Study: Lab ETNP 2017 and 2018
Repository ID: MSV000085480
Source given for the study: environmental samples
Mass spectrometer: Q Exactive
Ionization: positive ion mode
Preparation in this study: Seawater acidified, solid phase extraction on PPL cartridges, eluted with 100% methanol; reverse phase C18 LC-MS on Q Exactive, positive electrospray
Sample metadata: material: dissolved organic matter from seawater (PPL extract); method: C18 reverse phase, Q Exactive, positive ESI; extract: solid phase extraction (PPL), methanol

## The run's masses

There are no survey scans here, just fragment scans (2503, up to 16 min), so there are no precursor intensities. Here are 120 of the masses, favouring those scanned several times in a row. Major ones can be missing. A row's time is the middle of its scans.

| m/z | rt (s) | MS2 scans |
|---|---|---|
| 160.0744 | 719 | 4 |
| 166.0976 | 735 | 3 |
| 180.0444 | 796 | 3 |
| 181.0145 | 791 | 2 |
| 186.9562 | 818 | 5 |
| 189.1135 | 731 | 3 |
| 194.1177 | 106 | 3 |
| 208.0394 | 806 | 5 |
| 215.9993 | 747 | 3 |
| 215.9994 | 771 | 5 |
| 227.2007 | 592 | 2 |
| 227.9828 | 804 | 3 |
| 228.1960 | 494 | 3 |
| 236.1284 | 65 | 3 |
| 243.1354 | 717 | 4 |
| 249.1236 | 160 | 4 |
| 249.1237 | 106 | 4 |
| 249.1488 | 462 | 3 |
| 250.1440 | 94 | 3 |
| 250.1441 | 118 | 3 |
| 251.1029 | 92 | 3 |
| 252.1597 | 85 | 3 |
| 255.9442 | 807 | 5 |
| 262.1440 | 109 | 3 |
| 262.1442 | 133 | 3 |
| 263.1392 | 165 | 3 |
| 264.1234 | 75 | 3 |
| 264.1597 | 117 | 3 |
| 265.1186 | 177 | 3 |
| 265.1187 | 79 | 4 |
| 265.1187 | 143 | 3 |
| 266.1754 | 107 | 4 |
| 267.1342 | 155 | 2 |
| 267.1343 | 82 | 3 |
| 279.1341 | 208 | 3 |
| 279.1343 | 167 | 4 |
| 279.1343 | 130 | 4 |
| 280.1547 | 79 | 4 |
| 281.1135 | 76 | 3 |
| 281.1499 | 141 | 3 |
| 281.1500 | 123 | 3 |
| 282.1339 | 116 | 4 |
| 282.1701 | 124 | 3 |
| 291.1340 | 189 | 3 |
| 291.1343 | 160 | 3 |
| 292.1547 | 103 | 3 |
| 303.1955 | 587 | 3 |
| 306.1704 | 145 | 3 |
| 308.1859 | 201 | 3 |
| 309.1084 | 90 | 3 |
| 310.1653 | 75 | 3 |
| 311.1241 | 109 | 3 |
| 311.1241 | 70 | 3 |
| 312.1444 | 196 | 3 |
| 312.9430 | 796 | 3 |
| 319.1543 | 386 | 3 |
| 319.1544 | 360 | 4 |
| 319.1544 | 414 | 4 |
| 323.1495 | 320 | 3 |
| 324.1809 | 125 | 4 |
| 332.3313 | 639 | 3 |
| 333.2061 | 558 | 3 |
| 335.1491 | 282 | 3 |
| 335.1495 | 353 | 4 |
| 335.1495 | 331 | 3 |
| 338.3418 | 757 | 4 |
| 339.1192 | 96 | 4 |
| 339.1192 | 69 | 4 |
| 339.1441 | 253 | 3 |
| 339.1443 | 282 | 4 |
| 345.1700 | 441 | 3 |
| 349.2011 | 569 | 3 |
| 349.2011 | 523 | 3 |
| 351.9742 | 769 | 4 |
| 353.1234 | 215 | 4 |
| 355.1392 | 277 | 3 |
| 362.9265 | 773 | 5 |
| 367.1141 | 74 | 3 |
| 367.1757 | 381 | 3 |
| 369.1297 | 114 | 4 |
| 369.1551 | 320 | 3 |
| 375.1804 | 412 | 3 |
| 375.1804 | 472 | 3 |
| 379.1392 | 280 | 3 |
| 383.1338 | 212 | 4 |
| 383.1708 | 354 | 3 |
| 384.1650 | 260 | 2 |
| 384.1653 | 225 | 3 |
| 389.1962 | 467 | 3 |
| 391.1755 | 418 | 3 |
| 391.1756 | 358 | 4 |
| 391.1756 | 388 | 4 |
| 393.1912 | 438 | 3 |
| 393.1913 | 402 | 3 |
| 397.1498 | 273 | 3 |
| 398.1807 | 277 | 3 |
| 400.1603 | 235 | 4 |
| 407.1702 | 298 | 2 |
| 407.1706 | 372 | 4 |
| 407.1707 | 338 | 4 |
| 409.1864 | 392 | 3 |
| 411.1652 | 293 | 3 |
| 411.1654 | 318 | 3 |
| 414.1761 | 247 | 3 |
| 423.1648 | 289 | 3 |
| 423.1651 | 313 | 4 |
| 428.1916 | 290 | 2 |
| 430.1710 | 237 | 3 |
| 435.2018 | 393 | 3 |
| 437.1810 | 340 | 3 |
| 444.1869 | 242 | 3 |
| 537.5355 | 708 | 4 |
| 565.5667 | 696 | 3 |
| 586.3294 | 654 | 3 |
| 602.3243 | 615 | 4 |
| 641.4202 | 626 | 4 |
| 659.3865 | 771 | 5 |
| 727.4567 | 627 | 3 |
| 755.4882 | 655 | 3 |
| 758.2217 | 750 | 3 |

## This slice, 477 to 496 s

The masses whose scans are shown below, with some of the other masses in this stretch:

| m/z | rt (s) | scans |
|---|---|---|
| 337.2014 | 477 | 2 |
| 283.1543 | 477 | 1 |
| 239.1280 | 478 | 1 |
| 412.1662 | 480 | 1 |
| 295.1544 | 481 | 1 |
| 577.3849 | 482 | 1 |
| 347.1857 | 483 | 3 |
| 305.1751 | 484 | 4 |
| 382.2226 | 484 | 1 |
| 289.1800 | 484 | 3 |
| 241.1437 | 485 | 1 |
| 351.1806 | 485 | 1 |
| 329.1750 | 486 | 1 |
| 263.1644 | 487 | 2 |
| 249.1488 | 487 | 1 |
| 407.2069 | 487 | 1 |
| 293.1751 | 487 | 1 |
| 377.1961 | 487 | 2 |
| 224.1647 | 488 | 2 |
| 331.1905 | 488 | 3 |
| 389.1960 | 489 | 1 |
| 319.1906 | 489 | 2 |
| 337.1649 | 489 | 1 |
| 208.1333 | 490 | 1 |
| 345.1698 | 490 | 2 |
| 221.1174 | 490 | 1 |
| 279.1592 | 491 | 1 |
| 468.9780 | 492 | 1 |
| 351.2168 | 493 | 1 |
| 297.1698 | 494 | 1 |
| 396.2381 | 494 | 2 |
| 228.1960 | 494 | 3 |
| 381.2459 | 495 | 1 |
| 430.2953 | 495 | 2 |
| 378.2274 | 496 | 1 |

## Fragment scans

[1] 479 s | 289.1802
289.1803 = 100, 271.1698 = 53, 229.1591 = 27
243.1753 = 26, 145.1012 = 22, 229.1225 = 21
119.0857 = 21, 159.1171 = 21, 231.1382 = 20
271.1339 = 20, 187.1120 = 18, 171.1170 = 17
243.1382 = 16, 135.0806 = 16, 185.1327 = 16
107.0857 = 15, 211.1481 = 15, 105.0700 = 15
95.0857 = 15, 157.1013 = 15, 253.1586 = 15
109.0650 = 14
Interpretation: Composition C18H25O3+; not identified further.
Assigned peaks: 95.0857 C7H11+ (loss of C11H14O3) | 105.0700 C8H9+ (loss of C10H16O3) | 107.0857 C8H11+ (loss of C10H14O3) | 109.0650 C7H9O+ (loss of C11H16O2) | 119.0857 C9H11+ (loss of C9H14O3) | 135.0806 C9H11O+ (loss of C9H14O2) | 157.1013 C12H13+ (loss of C6H12O3) | 159.1171 C12H15+ (loss of C6H10O3) | 171.1170 C13H15+ (loss of C5H10O3) | 185.1327 C14H17+ (loss of C4H8O3) | 187.1120 C13H15O+ (loss of C5H10O2) | 211.1481 C16H19+ (loss of C2H6O3) | 229.1225 C15H17O2+ (loss of C3H8O) | 229.1591 C16H21O+ (loss of C2H4O2) | 231.1382 C15H19O2+ (loss of C3H6O) | 243.1382 C16H19O2+ (loss of C2H6O) | 243.1753 C17H23O+ (loss of CH2O2) | 253.1586 C18H21O+ (loss of 2 H2O) | 271.1698 C18H23O2+ (loss of H2O) | 289.1803 precursor

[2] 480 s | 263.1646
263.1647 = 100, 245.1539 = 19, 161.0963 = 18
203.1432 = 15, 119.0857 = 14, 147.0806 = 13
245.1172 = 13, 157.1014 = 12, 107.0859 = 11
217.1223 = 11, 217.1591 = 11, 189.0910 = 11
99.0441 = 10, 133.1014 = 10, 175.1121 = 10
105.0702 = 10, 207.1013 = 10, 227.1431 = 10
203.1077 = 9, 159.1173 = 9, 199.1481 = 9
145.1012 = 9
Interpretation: Composition C16H23O3+; not identified further.
Assigned peaks: 99.0441 C5H7O2+ (loss of C11H16O) | 105.0702 C8H9+ (loss of C8H14O3) | 107.0859 C8H11+ (loss of C8H12O3) | 119.0857 C9H11+ (loss of C7H12O3) | 147.0806 C10H11O+ (loss of C6H12O2) | 157.1014 C12H13+ (loss of C4H10O3) | 159.1173 C12H15+ (loss of C4H8O3) | 161.0963 C11H13O+ (loss of C5H10O2) | 175.1121 C12H15O+ (loss of C4H8O2) | 189.0910 C12H13O2+ (loss of C4H10O) | 199.1481 C15H19+ (loss of CH2O2 + H2O) | 203.1077 C13H15O2+ (loss of C3H8O) | 203.1432 C14H19O+ (loss of C2H4O2) | 207.1013 C12H15O3+ (loss of C4H8) | 217.1223 C14H17O2+ (loss of C2H6O) | 217.1591 C15H21O+ (loss of CH2O2) | 227.1431 C16H19O+ (loss of 2 H2O) | 245.1539 C16H21O2+ (loss of H2O) | 263.1647 precursor

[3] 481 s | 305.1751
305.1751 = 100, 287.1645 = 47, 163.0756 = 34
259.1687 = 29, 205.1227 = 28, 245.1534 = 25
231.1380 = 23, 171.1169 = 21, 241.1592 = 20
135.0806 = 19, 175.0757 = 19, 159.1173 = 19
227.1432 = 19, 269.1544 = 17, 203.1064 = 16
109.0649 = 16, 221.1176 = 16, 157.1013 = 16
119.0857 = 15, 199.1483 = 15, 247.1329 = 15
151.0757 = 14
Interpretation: Composition C18H25O4+; not identified further.
Assigned peaks: 109.0649 C7H9O+ (loss of C11H16O3) | 119.0857 C9H11+ (loss of C9H14O4) | 135.0806 C9H11O+ (loss of C9H14O3) | 151.0757 C9H11O2+ (loss of C9H14O2) | 157.1013 C12H13+ (loss of C6H12O4) | 159.1173 C12H15+ (loss of C6H10O4) | 163.0756 C10H11O2+ (loss of C8H14O2) | 171.1169 C13H15+ (loss of C5H10O4) | 175.0757 C11H11O2+ (loss of C7H14O2) | 199.1483 C15H19+ (loss of C3H6O4) | 203.1064 C13H15O2+ (loss of C5H10O2) | 205.1227 C13H17O2+ (loss of C5H8O2) | 221.1176 C13H17O3+ (loss of C5H8O) | 227.1432 C16H19O+ (loss of C2H6O3) | 231.1380 C15H19O2+ (loss of C3H6O2) | 241.1592 C17H21O+ (loss of CH2O2 + H2O) | 245.1534 C16H21O2+ (loss of C2H4O2) | 247.1329 C15H19O3+ (loss of C3H6O) | 259.1687 C17H23O2+ (loss of CH2O2) | 269.1544 C18H21O2+ (loss of 2 H2O) | 287.1645 C18H23O3+ (loss of H2O) | 305.1751 precursor

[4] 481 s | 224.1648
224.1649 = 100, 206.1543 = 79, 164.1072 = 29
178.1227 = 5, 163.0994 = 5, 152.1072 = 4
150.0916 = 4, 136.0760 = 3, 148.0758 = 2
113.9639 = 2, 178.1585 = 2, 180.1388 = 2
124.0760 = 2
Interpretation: Likely formula C13H21NO2 ([M+H]+, ion C13H22NO2+).
Assigned peaks: 150.0916 C9H12NO+ (loss of C4H10O) | 152.1072 C9H14NO+ (loss of C4H8O) | 164.1072 C10H14NO+ (loss of C3H8O) | 178.1227 C11H16NO+ (loss of C2H6O) | 206.1543 C13H20NO+ (loss of H2O) | 224.1649 precursor

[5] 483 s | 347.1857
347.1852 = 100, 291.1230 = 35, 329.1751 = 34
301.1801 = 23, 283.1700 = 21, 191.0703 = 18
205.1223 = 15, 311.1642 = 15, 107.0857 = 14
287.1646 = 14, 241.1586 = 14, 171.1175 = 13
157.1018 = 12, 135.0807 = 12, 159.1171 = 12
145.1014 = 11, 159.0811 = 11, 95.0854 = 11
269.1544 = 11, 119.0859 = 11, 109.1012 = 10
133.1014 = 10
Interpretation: Composition C20H27O5+; not identified further.
Assigned peaks: 95.0854 C7H11+ | 107.0857 C8H11+ | 109.1012 C8H13+ | 119.0859 C9H11+ | 135.0807 C9H11O+ | 157.1018 C12H13+ (loss of C8H14O5) | 159.0811 C11H11O+ (loss of C9H16O4) | 159.1171 C12H15+ (loss of C8H12O5) | 171.1175 C13H15+ (loss of C7H12O5) | 191.0703 C11H11O3+ (loss of C9H16O2) | 205.1223 C13H17O2+ (loss of C7H10O3) | 241.1586 C17H21O+ (loss of C3H6O4) | 269.1544 C18H21O2+ (loss of C2H6O3) | 283.1700 C19H23O2+ (loss of CH2O2 + H2O) | 287.1646 C18H23O3+ (loss of C2H4O2) | 291.1230 C16H19O5+ (loss of C4H8) | 301.1801 C19H25O3+ (loss of CH2O2) | 311.1642 C20H23O3+ (loss of 2 H2O) | 329.1751 C20H25O4+ (loss of H2O) | 347.1852 precursor

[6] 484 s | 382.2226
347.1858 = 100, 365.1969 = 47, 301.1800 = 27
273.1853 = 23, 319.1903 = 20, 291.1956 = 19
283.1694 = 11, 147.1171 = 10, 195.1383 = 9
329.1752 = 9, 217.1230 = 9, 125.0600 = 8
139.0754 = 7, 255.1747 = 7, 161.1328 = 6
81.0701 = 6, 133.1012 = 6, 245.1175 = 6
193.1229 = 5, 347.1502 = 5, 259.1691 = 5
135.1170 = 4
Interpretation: Likely formula C20H28O6 ([M+NH4]+, ion C20H32NO6+).
Assigned peaks: 81.0701 C6H9+ | 125.0600 C7H9O2+ | 135.1170 C10H15+ | 139.0754 C8H11O2+ | 147.1171 C11H15+ | 161.1328 C12H17+ | 193.1229 C12H17O2+ (loss of C8H15NO4) | 195.1383 C12H19O2+ (loss of C8H13NO4) | 217.1230 C14H17O2+ (loss of C6H15NO4) | 255.1747 C18H23O+ | 259.1691 C17H23O2+ (loss of C3H9NO4) | 273.1853 C18H25O2+ (loss of C2H7NO4) | 283.1694 C19H23O2+ | 291.1956 C18H27O3+ (loss of C2H5NO3) | 301.1800 C19H25O3+ | 319.1903 C19H27O4+ (loss of CH5NO2) | 329.1752 C20H25O4+ (loss of 2 H2O + NH3) | 347.1858 C20H27O5+ (loss of H2O + NH3) | 365.1969 C20H29O6+ (loss of NH3)

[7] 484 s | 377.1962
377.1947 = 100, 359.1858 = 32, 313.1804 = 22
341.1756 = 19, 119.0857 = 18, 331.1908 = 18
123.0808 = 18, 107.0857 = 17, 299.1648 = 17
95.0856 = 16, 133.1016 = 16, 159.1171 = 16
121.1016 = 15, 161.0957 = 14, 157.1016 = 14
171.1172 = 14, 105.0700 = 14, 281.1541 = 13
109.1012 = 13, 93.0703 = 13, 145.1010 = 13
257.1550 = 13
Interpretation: Composition C21H29O6+; not identified further. Likely class: Prenol lipids.
Assigned peaks: 93.0703 C7H9+ | 95.0856 C7H11+ | 105.0700 C8H9+ | 107.0857 C8H11+ | 109.1012 C8H13+ | 119.0857 C9H11+ | 121.1016 C9H13+ | 123.0808 C8H11O+ | 157.1016 C12H13+ | 159.1171 C12H15+ | 161.0957 C11H13O+ | 171.1172 C13H15+ | 281.1541 C19H21O2+ | 299.1648 C19H23O3+ (loss of C2H6O3) | 313.1804 C20H25O3+ (loss of CH2O2 + H2O) | 331.1908 C20H27O4+ (loss of CH2O2) | 341.1756 C21H25O4+ (loss of 2 H2O) | 359.1858 C21H27O5+ (loss of H2O) | 377.1947 precursor

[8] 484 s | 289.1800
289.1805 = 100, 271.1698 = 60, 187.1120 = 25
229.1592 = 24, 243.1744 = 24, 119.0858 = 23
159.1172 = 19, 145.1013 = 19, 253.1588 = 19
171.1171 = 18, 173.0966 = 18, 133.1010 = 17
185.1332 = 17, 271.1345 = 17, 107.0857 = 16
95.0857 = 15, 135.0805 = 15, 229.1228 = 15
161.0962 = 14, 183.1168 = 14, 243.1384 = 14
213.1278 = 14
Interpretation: Composition C18H25O3+; not identified further.
Assigned peaks: 95.0857 C7H11+ (loss of C11H14O3) | 107.0857 C8H11+ (loss of C10H14O3) | 119.0858 C9H11+ (loss of C9H14O3) | 135.0805 C9H11O+ (loss of C9H14O2) | 159.1172 C12H15+ (loss of C6H10O3) | 161.0962 C11H13O+ (loss of C7H12O2) | 171.1171 C13H15+ (loss of C5H10O3) | 173.0966 C12H13O+ (loss of C6H12O2) | 183.1168 C14H15+ (loss of C4H10O3) | 185.1332 C14H17+ (loss of C4H8O3) | 187.1120 C13H15O+ (loss of C5H10O2) | 213.1278 C15H17O+ (loss of C3H8O2) | 229.1228 C15H17O2+ (loss of C3H8O) | 229.1592 C16H21O+ (loss of C2H4O2) | 243.1384 C16H19O2+ (loss of C2H6O) | 243.1744 C17H23O+ (loss of CH2O2) | 253.1588 C18H21O+ (loss of 2 H2O) | 271.1698 C18H23O2+ (loss of H2O) | 289.1805 precursor

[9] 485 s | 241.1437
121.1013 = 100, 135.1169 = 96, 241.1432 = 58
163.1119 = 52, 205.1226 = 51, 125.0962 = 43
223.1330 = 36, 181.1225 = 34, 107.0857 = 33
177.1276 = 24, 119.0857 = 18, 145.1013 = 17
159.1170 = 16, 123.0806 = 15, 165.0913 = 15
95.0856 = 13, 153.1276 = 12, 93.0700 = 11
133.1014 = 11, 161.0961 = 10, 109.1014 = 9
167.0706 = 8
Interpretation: Likely formula C13H20O4 ([M+H]+, ion C13H21O4+).
Assigned peaks: 93.0700 C7H9+ (loss of C6H12O4) | 95.0856 C7H11+ (loss of C6H10O4) | 107.0857 C8H11+ (loss of C5H10O4) | 109.1014 C8H13+ (loss of C5H8O4) | 119.0857 C9H11+ (loss of C4H10O4) | 121.1013 C9H13+ (loss of C4H8O4) | 123.0806 C8H11O+ (loss of C5H10O3) | 125.0962 C8H13O+ (loss of C5H8O3) | 135.1169 C10H15+ (loss of C3H6O4) | 153.1276 C10H17O+ (loss of C3H4O3) | 159.1170 C12H15+ | 161.0961 C11H13O+ | 163.1119 C11H15O+ (loss of C2H6O3) | 165.0913 C10H13O2+ (loss of C3H8O2) | 167.0706 C9H11O3+ (loss of C4H10O) | 177.1276 C12H17O+ (loss of CH2O2 + H2O) | 181.1225 C11H17O2+ (loss of C2H4O2) | 205.1226 C13H17O2+ (loss of 2 H2O) | 223.1330 C13H19O3+ (loss of H2O) | 241.1432 precursor

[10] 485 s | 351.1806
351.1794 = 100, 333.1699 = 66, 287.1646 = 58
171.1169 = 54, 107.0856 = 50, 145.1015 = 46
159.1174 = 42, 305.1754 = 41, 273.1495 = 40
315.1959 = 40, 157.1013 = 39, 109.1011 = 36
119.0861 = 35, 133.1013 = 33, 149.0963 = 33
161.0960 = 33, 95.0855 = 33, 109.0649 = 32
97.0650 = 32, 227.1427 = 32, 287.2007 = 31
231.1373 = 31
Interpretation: Likely formula C19H26O6 ([M+H]+, ion C19H27O6+).
Assigned peaks: 95.0855 C7H11+ | 97.0650 C6H9O+ | 107.0856 C8H11+ | 109.0649 C7H9O+ | 109.1011 C8H13+ | 119.0861 C9H11+ | 149.0963 C10H13O+ | 157.1013 C12H13+ (loss of C7H14O6) | 159.1174 C12H15+ (loss of C7H12O6) | 161.0960 C11H13O+ (loss of C8H14O5) | 171.1169 C13H15+ (loss of C6H12O6) | 227.1427 C16H19O+ (loss of C3H8O5) | 231.1373 C15H19O2+ (loss of C4H8O4) | 273.1495 C17H21O3+ (loss of C2H6O3) | 287.1646 C18H23O3+ (loss of CH2O2 + H2O) | 305.1754 C18H25O4+ (loss of CH2O2) | 333.1699 C19H25O5+ (loss of H2O) | 351.1794 precursor

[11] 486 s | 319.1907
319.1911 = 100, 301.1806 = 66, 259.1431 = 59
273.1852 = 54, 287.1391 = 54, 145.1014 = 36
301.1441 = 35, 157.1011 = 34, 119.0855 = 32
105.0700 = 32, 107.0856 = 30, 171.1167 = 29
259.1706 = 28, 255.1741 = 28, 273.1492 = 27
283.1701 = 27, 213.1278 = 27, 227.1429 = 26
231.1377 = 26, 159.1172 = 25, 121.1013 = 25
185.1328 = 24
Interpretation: Composition C19H27O4+; not identified further.
Assigned peaks: 105.0700 C8H9+ | 107.0856 C8H11+ | 119.0855 C9H11+ | 121.1013 C9H13+ (loss of C10H14O4) | 157.1011 C12H13+ (loss of C7H14O4) | 159.1172 C12H15+ (loss of C7H12O4) | 171.1167 C13H15+ (loss of C6H12O4) | 185.1328 C14H17+ (loss of C5H10O4) | 213.1278 C15H17O+ (loss of C4H10O3) | 227.1429 C16H19O+ (loss of C3H8O3) | 231.1377 C15H19O2+ (loss of C4H8O2) | 255.1741 C18H23O+ (loss of CH2O2 + H2O) | 273.1492 C17H21O3+ (loss of C2H6O) | 273.1852 C18H25O2+ (loss of CH2O2) | 283.1701 C19H23O2+ (loss of 2 H2O) | 301.1806 C19H25O3+ (loss of H2O) | 319.1911 precursor

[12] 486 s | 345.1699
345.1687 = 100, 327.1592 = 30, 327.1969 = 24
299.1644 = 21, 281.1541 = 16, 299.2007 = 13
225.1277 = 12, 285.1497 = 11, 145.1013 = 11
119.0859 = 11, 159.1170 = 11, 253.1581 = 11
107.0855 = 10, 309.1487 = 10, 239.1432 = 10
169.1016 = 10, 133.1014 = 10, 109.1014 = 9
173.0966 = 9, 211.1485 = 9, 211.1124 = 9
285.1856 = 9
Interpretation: Composition C20H25O5+; not identified further.
Assigned peaks: 107.0855 C8H11+ | 109.1014 C8H13+ | 119.0859 C9H11+ | 159.1170 C12H15+ (loss of C8H10O5) | 169.1016 C13H13+ (loss of C7H12O5) | 173.0966 C12H13O+ (loss of C8H12O4) | 211.1124 C15H15O+ (loss of C5H10O4) | 211.1485 C16H19+ (loss of C4H6O5) | 225.1277 C16H17O+ (loss of C4H8O4) | 239.1432 C17H19O+ (loss of C3H6O4) | 253.1581 C18H21O+ (loss of C2H4O4) | 281.1541 C19H21O2+ (loss of CH2O2 + H2O) | 285.1497 C18H21O3+ (loss of C2H4O2) | 299.1644 C19H23O3+ (loss of CH2O2) | 309.1487 C20H21O3+ (loss of 2 H2O) | 327.1592 C20H23O4+ (loss of H2O) | 345.1687 precursor

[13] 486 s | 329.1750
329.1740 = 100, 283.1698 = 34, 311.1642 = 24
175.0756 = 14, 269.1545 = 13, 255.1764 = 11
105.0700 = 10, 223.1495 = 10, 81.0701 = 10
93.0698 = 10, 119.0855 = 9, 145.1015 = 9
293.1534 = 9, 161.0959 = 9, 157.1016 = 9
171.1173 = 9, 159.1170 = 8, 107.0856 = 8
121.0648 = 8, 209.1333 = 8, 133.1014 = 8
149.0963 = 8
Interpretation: Tentative composition C20H25O4+.
Assigned peaks: 81.0701 C6H9+ | 93.0698 C7H9+ | 105.0700 C8H9+ | 107.0856 C8H11+ | 119.0855 C9H11+ | 121.0648 C8H9O+ | 149.0963 C10H13O+ (loss of C10H12O3) | 157.1016 C12H13+ (loss of C8H12O4) | 159.1170 C12H15+ (loss of C8H10O4) | 161.0959 C11H13O+ (loss of C9H12O3) | 171.1173 C13H15+ (loss of C7H10O4) | 175.0756 C11H11O2+ (loss of C9H14O2) | 209.1333 C16H17+ (loss of C4H8O4) | 269.1545 C18H21O2+ (loss of C2H4O2) | 283.1698 C19H23O2+ (loss of CH2O2) | 293.1534 C20H21O2+ (loss of 2 H2O) | 311.1642 C20H23O3+ (loss of H2O) | 329.1740 precursor

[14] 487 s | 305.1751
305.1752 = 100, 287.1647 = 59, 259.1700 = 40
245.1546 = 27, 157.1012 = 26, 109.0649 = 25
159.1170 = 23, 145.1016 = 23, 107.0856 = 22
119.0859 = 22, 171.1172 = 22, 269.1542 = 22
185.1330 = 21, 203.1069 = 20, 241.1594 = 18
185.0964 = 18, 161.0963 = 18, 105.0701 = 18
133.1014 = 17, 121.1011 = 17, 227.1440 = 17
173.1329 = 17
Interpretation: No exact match. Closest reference: parthenolide, C=C1C(=O)OC2C1CCC(C)=CCCC1(C)OC21 ([M+H]+ 249.1485), shifted by +56.0262 (+C3H4O). So [M+H]+ of C18H24O4. Treat the relationship as a lead only.
Assigned peaks: 105.0701 C8H9+ | 107.0856 C8H11+ (loss of C10H14O4) | 109.0649 C7H9O+ (loss of C11H16O3) | 119.0859 C9H11+ (loss of C9H14O4) | 121.1011 C9H13+ (loss of C9H12O4) | 157.1012 C12H13+ (loss of C6H12O4) | 159.1170 C12H15+ (loss of C6H10O4) | 161.0963 C11H13O+ (loss of C7H12O3) | 171.1172 C13H15+ (loss of C5H10O4) | 185.0964 C13H13O+ (loss of C5H12O3) | 185.1330 C14H17+ (loss of C4H8O4) | 203.1069 C13H15O2+ (loss of C5H10O2) | 227.1440 C16H19O+ (loss of C2H6O3) | 241.1594 C17H21O+ (loss of CH2O2 + H2O) | 245.1546 C16H21O2+ (loss of C2H4O2) | 259.1700 C17H23O2+ (loss of CH2O2) | 269.1542 C18H21O2+ (loss of 2 H2O) | 287.1647 C18H23O3+ (loss of H2O) | 305.1752 precursor

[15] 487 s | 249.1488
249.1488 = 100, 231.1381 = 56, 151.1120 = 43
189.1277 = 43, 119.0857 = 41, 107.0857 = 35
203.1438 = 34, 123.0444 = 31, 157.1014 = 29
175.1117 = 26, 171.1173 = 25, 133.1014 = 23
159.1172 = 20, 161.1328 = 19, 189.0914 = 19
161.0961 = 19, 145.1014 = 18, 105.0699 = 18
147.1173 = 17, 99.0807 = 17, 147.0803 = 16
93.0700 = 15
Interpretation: Composition C15H21O3+; not identified further.
Assigned peaks: 93.0700 C7H9+ (loss of C8H12O3) | 99.0807 C6H11O+ (loss of C9H10O2) | 105.0699 C8H9+ (loss of C7H12O3) | 107.0857 C8H11+ (loss of C7H10O3) | 119.0857 C9H11+ (loss of C6H10O3) | 123.0444 C7H7O2+ (loss of C8H14O) | 147.0803 C10H11O+ (loss of C5H10O2) | 147.1173 C11H15+ (loss of C4H6O3) | 151.1120 C10H15O+ (loss of C5H6O2) | 157.1014 C12H13+ (loss of C3H8O3) | 159.1172 C12H15+ (loss of C3H6O3) | 161.0961 C11H13O+ (loss of C4H8O2) | 161.1328 C12H17+ (loss of C3H4O3) | 171.1173 C13H15+ (loss of C2H6O3) | 175.1117 C12H15O+ (loss of C3H6O2) | 189.0914 C12H13O2+ (loss of C3H8O) | 189.1277 C13H17O+ (loss of C2H4O2) | 203.1438 C14H19O+ (loss of CH2O2) | 231.1381 C15H19O2+ (loss of H2O) | 249.1488 precursor

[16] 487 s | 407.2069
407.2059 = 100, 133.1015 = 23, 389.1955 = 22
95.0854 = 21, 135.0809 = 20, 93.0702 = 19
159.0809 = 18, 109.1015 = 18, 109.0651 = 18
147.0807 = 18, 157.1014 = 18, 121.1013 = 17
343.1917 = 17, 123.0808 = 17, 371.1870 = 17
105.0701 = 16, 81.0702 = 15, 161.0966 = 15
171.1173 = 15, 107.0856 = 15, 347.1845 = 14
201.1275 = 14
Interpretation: Likely formula C22H30O7 ([M+H]+, ion C22H31O7+). Likely class: Prenol lipids.
Assigned peaks: 81.0702 C6H9+ | 93.0702 C7H9+ | 95.0854 C7H11+ | 105.0701 C8H9+ | 107.0856 C8H11+ | 109.0651 C7H9O+ | 109.1015 C8H13+ | 121.1013 C9H13+ | 123.0808 C8H11O+ | 135.0809 C9H11O+ | 147.0807 C10H11O+ | 157.1014 C12H13+ | 159.0809 C11H11O+ | 161.0966 C11H13O+ | 171.1173 C13H15+ | 201.1275 C14H17O+ | 343.1917 C21H27O4+ (loss of CH2O2 + H2O) | 347.1845 C20H27O5+ (loss of C2H4O2) | 389.1955 C22H29O6+ (loss of H2O) | 407.2059 precursor

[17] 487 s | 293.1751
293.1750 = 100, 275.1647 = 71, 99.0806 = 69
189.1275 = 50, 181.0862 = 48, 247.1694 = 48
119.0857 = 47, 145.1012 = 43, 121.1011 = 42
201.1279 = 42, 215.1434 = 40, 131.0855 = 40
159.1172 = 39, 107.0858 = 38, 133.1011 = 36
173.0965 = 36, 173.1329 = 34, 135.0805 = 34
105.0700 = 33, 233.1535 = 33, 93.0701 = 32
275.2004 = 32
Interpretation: Composition C17H25O4+; not identified further.
Assigned peaks: 93.0701 C7H9+ | 99.0806 C6H11O+ (loss of C11H14O3) | 105.0700 C8H9+ (loss of C9H16O4) | 107.0858 C8H11+ (loss of C9H14O4) | 119.0857 C9H11+ (loss of C8H14O4) | 121.1011 C9H13+ (loss of C8H12O4) | 131.0855 C10H11+ (loss of C7H14O4) | 135.0805 C9H11O+ (loss of C8H14O3) | 159.1172 C12H15+ (loss of C5H10O4) | 173.0965 C12H13O+ (loss of C5H12O3) | 173.1329 C13H17+ (loss of C4H8O4) | 181.0862 C10H13O3+ (loss of C7H12O) | 189.1275 C13H17O+ (loss of C4H8O3) | 201.1279 C14H17O+ (loss of C3H8O3) | 215.1434 C15H19O+ (loss of C2H6O3) | 233.1535 C15H21O2+ (loss of C2H4O2) | 247.1694 C16H23O2+ (loss of CH2O2) | 275.1647 C17H23O3+ (loss of H2O) | 293.1750 precursor

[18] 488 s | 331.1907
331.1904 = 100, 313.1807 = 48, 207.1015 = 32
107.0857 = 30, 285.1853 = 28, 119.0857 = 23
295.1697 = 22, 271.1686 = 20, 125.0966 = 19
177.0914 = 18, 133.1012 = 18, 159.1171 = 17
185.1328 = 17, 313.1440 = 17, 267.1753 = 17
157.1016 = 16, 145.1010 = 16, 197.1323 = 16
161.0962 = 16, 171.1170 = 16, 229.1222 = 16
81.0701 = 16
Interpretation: Composition C20H27O4+; not identified further.
Assigned peaks: 81.0701 C6H9+ | 107.0857 C8H11+ | 119.0857 C9H11+ | 125.0966 C8H13O+ | 157.1016 C12H13+ (loss of C8H14O4) | 159.1171 C12H15+ (loss of C8H12O4) | 161.0962 C11H13O+ (loss of C9H14O3) | 171.1170 C13H15+ (loss of C7H12O4) | 177.0914 C11H13O2+ (loss of C9H14O2) | 185.1328 C14H17+ (loss of C6H10O4) | 197.1323 C15H17+ (loss of C5H10O4) | 207.1015 C12H15O3+ (loss of C8H12O) | 229.1222 C15H17O2+ (loss of C5H10O2) | 267.1753 C19H23O+ (loss of CH2O2 + H2O) | 271.1686 C18H23O2+ (loss of C2H4O2) | 285.1853 C19H25O2+ (loss of CH2O2) | 295.1697 C20H23O2+ (loss of 2 H2O) | 313.1807 C20H25O3+ (loss of H2O) | 331.1904 precursor

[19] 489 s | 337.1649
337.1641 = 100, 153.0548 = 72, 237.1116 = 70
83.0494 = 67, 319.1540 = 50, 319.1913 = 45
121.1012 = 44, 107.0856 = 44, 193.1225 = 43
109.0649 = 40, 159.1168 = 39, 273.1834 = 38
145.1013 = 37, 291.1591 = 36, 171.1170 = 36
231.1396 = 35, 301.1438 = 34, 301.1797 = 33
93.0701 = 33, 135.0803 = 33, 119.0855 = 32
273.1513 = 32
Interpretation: Composition C18H25O6+; not identified further.
Assigned peaks: 83.0494 C5H7O+ | 93.0701 C7H9+ | 107.0856 C8H11+ | 109.0649 C7H9O+ | 119.0855 C9H11+ | 121.1012 C9H13+ | 135.0803 C9H11O+ | 153.0548 C8H9O3+ (loss of C10H16O3) | 159.1168 C12H15+ (loss of C6H10O6) | 171.1170 C13H15+ (loss of C5H10O6) | 193.1225 C12H17O2+ (loss of C6H8O4) | 237.1116 C13H17O4+ (loss of C5H8O2) | 291.1591 C17H23O4+ (loss of CH2O2) | 301.1438 C18H21O4+ (loss of 2 H2O) | 319.1540 C18H23O5+ (loss of H2O) | 337.1641 precursor

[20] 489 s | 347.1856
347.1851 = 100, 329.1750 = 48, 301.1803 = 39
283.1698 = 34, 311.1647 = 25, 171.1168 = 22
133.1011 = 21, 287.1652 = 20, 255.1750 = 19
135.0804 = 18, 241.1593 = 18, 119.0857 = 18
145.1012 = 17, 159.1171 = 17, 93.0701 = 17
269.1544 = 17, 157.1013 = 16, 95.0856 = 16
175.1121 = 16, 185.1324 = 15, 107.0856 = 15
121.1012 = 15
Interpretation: Composition C20H27O5+; not identified further.
Assigned peaks: 93.0701 C7H9+ | 95.0856 C7H11+ | 107.0856 C8H11+ | 119.0857 C9H11+ | 121.1012 C9H13+ | 135.0804 C9H11O+ | 157.1013 C12H13+ (loss of C8H14O5) | 159.1171 C12H15+ (loss of C8H12O5) | 171.1168 C13H15+ (loss of C7H12O5) | 175.1121 C12H15O+ (loss of C8H12O4) | 185.1324 C14H17+ (loss of C6H10O5) | 241.1593 C17H21O+ (loss of C3H6O4) | 255.1750 C18H23O+ (loss of C2H4O4) | 269.1544 C18H21O2+ (loss of C2H6O3) | 283.1698 C19H23O2+ (loss of CH2O2 + H2O) | 287.1652 C18H23O3+ (loss of C2H4O2) | 301.1803 C19H25O3+ (loss of CH2O2) | 311.1647 C20H23O3+ (loss of 2 H2O) | 329.1750 C20H25O4+ (loss of H2O) | 347.1851 precursor

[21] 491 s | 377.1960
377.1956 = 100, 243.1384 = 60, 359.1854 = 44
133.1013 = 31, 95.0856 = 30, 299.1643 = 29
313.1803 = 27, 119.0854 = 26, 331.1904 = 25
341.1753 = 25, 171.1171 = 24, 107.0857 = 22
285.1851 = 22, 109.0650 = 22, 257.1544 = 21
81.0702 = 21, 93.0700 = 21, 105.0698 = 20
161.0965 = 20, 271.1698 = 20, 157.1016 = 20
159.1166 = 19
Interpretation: Composition C21H29O6+; not identified further. Likely class: Prenol lipids.
Assigned peaks: 81.0702 C6H9+ | 93.0700 C7H9+ | 95.0856 C7H11+ | 105.0698 C8H9+ | 107.0857 C8H11+ | 109.0650 C7H9O+ | 119.0854 C9H11+ | 157.1016 C12H13+ | 159.1166 C12H15+ | 161.0965 C11H13O+ | 171.1171 C13H15+ | 243.1384 C16H19O2+ (loss of C5H10O4) | 257.1544 C17H21O2+ (loss of C4H8O4) | 271.1698 C18H23O2+ (loss of C3H6O4) | 285.1851 C19H25O2+ (loss of C2H4O4) | 299.1643 C19H23O3+ (loss of C2H6O3) | 313.1803 C20H25O3+ (loss of CH2O2 + H2O) | 331.1904 C20H27O4+ (loss of CH2O2) | 341.1753 C21H25O4+ (loss of 2 H2O) | 359.1854 C21H27O5+ (loss of H2O) | 377.1956 precursor

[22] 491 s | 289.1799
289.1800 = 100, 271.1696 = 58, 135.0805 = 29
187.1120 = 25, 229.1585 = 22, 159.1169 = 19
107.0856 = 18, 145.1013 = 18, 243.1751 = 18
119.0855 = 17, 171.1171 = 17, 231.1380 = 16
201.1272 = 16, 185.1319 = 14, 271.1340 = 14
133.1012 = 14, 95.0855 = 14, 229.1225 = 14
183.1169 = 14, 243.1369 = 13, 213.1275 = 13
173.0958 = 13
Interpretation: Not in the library, but it fragments like 3,8,12,16-tetramethyl-7,18-dioxatricyclo[13.3.0.06,8]octadeca-2,11,15-trien-17-one (CC1=CCCC2(C)OC2CCC(C)=CC2OC(=O)C(C)=C2CC1) offset by -28.0313 = -C2H4. Formula C18H24O3, [M+H]+. The link is tentative.
Assigned peaks: 95.0855 C7H11+ (loss of C11H14O3) | 107.0856 C8H11+ (loss of C10H14O3) | 119.0855 C9H11+ (loss of C9H14O3) | 135.0805 C9H11O+ (loss of C9H14O2) | 159.1169 C12H15+ (loss of C6H10O3) | 171.1171 C13H15+ (loss of C5H10O3) | 173.0958 C12H13O+ (loss of C6H12O2) | 183.1169 C14H15+ (loss of C4H10O3) | 185.1319 C14H17+ (loss of C4H8O3) | 201.1272 C14H17O+ (loss of C4H8O2) | 213.1275 C15H17O+ (loss of C3H8O2) | 229.1585 C16H21O+ (loss of C2H4O2) | 243.1751 C17H23O+ (loss of CH2O2) | 271.1696 C18H23O2+ (loss of H2O) | 289.1800 precursor

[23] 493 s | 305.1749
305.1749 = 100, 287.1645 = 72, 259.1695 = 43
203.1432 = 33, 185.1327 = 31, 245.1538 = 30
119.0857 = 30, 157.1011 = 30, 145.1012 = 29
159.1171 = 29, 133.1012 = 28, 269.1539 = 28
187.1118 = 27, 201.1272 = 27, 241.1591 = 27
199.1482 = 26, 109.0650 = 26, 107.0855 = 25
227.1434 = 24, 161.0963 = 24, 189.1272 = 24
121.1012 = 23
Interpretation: Composition C18H25O4+; not identified further.
Assigned peaks: 107.0855 C8H11+ (loss of C10H14O4) | 109.0650 C7H9O+ (loss of C11H16O3) | 119.0857 C9H11+ (loss of C9H14O4) | 121.1012 C9H13+ (loss of C9H12O4) | 157.1011 C12H13+ (loss of C6H12O4) | 159.1171 C12H15+ (loss of C6H10O4) | 161.0963 C11H13O+ (loss of C7H12O3) | 185.1327 C14H17+ (loss of C4H8O4) | 187.1118 C13H15O+ (loss of C5H10O3) | 189.1272 C13H17O+ (loss of C5H8O3) | 199.1482 C15H19+ (loss of C3H6O4) | 201.1272 C14H17O+ (loss of C4H8O3) | 203.1432 C14H19O+ (loss of C4H6O3) | 227.1434 C16H19O+ (loss of C2H6O3) | 241.1591 C17H21O+ (loss of CH2O2 + H2O) | 245.1538 C16H21O2+ (loss of C2H4O2) | 259.1695 C17H23O2+ (loss of CH2O2) | 269.1539 C18H21O2+ (loss of 2 H2O) | 287.1645 C18H23O3+ (loss of H2O) | 305.1749 precursor

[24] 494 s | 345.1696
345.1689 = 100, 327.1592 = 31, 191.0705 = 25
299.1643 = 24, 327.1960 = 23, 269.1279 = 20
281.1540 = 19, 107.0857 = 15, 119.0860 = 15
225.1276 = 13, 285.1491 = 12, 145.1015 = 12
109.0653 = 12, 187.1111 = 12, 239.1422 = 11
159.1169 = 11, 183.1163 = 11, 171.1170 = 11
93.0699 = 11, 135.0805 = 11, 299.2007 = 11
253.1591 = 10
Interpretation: Composition C20H25O5+; not identified further.
Assigned peaks: 93.0699 C7H9+ | 107.0857 C8H11+ | 109.0653 C7H9O+ | 119.0860 C9H11+ | 135.0805 C9H11O+ | 159.1169 C12H15+ (loss of C8H10O5) | 171.1170 C13H15+ (loss of C7H10O5) | 183.1163 C14H15+ (loss of C6H10O5) | 187.1111 C13H15O+ (loss of C7H10O4) | 191.0705 C11H11O3+ (loss of C9H14O2) | 225.1276 C16H17O+ (loss of C4H8O4) | 253.1591 C18H21O+ (loss of C2H4O4) | 281.1540 C19H21O2+ (loss of CH2O2 + H2O) | 285.1491 C18H21O3+ (loss of C2H4O2) | 299.1643 C19H23O3+ (loss of CH2O2) | 327.1592 C20H23O4+ (loss of H2O) | 345.1689 precursor

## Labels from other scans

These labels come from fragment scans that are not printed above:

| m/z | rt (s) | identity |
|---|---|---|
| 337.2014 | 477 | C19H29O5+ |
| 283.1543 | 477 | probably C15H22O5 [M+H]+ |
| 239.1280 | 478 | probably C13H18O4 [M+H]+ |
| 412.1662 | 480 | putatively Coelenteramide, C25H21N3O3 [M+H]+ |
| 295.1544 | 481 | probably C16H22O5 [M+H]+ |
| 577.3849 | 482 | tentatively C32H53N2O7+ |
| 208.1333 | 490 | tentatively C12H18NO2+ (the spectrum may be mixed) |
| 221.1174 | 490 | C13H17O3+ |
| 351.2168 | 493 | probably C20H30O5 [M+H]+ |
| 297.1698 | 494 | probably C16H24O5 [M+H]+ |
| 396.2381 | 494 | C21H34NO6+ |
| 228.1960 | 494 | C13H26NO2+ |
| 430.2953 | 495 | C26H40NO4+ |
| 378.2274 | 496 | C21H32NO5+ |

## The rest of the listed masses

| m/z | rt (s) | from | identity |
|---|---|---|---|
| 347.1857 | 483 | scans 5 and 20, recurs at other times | C20H27O5+ (perhaps background, or a peak's tail) |
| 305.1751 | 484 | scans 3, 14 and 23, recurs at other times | probably C18H24O4 [M+H]+ (perhaps background, or a peak's tail) |
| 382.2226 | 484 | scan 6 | probably C20H28O6 [M+NH4]+ |
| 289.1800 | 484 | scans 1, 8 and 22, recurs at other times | probably C18H24O3 [M+H]+ (perhaps background, or a peak's tail) |
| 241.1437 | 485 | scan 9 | probably C13H20O4 [M+H]+ |
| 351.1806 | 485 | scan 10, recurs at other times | probably C19H26O6 [M+H]+ (perhaps background, or a peak's tail) |
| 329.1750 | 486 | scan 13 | tentatively C20H25O4+ |
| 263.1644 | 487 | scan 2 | C16H23O3+ |
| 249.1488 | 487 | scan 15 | C15H21O3+ |
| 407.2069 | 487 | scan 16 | probably C22H30O7 [M+H]+ |
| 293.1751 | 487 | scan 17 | C17H25O4+ |
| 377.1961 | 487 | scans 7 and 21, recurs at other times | C21H29O6+ (perhaps background, or a peak's tail) |
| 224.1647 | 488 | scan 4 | probably C13H21NO2 [M+H]+ |
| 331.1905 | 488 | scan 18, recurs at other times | C20H27O4+ (perhaps background, or a peak's tail) |
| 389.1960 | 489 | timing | probably [M+H-H2O]+ of the molecule that gives 407.2069 (C22H30O7) |
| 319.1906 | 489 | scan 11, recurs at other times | C19H27O4+ (perhaps background, or a peak's tail) |
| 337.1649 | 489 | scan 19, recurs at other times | C18H25O6+ (perhaps background, or a peak's tail) |
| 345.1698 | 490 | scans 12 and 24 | C20H25O5+ |
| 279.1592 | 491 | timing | probably [M+H-H2O]+ of the molecule that gives 297.1698 (C16H24O5) |
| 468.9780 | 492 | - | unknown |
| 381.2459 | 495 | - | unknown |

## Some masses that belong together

- At 487 s, 2 masses probably come from one molecule, C22H30O7: 407.2069 [M+H]+ and 389.1960 [M+H-H2O]+.
- At 494 s, 2 masses probably come from one molecule, C16H24O5: 297.1698 [M+H]+ and 279.1592 [M+H-H2O]+.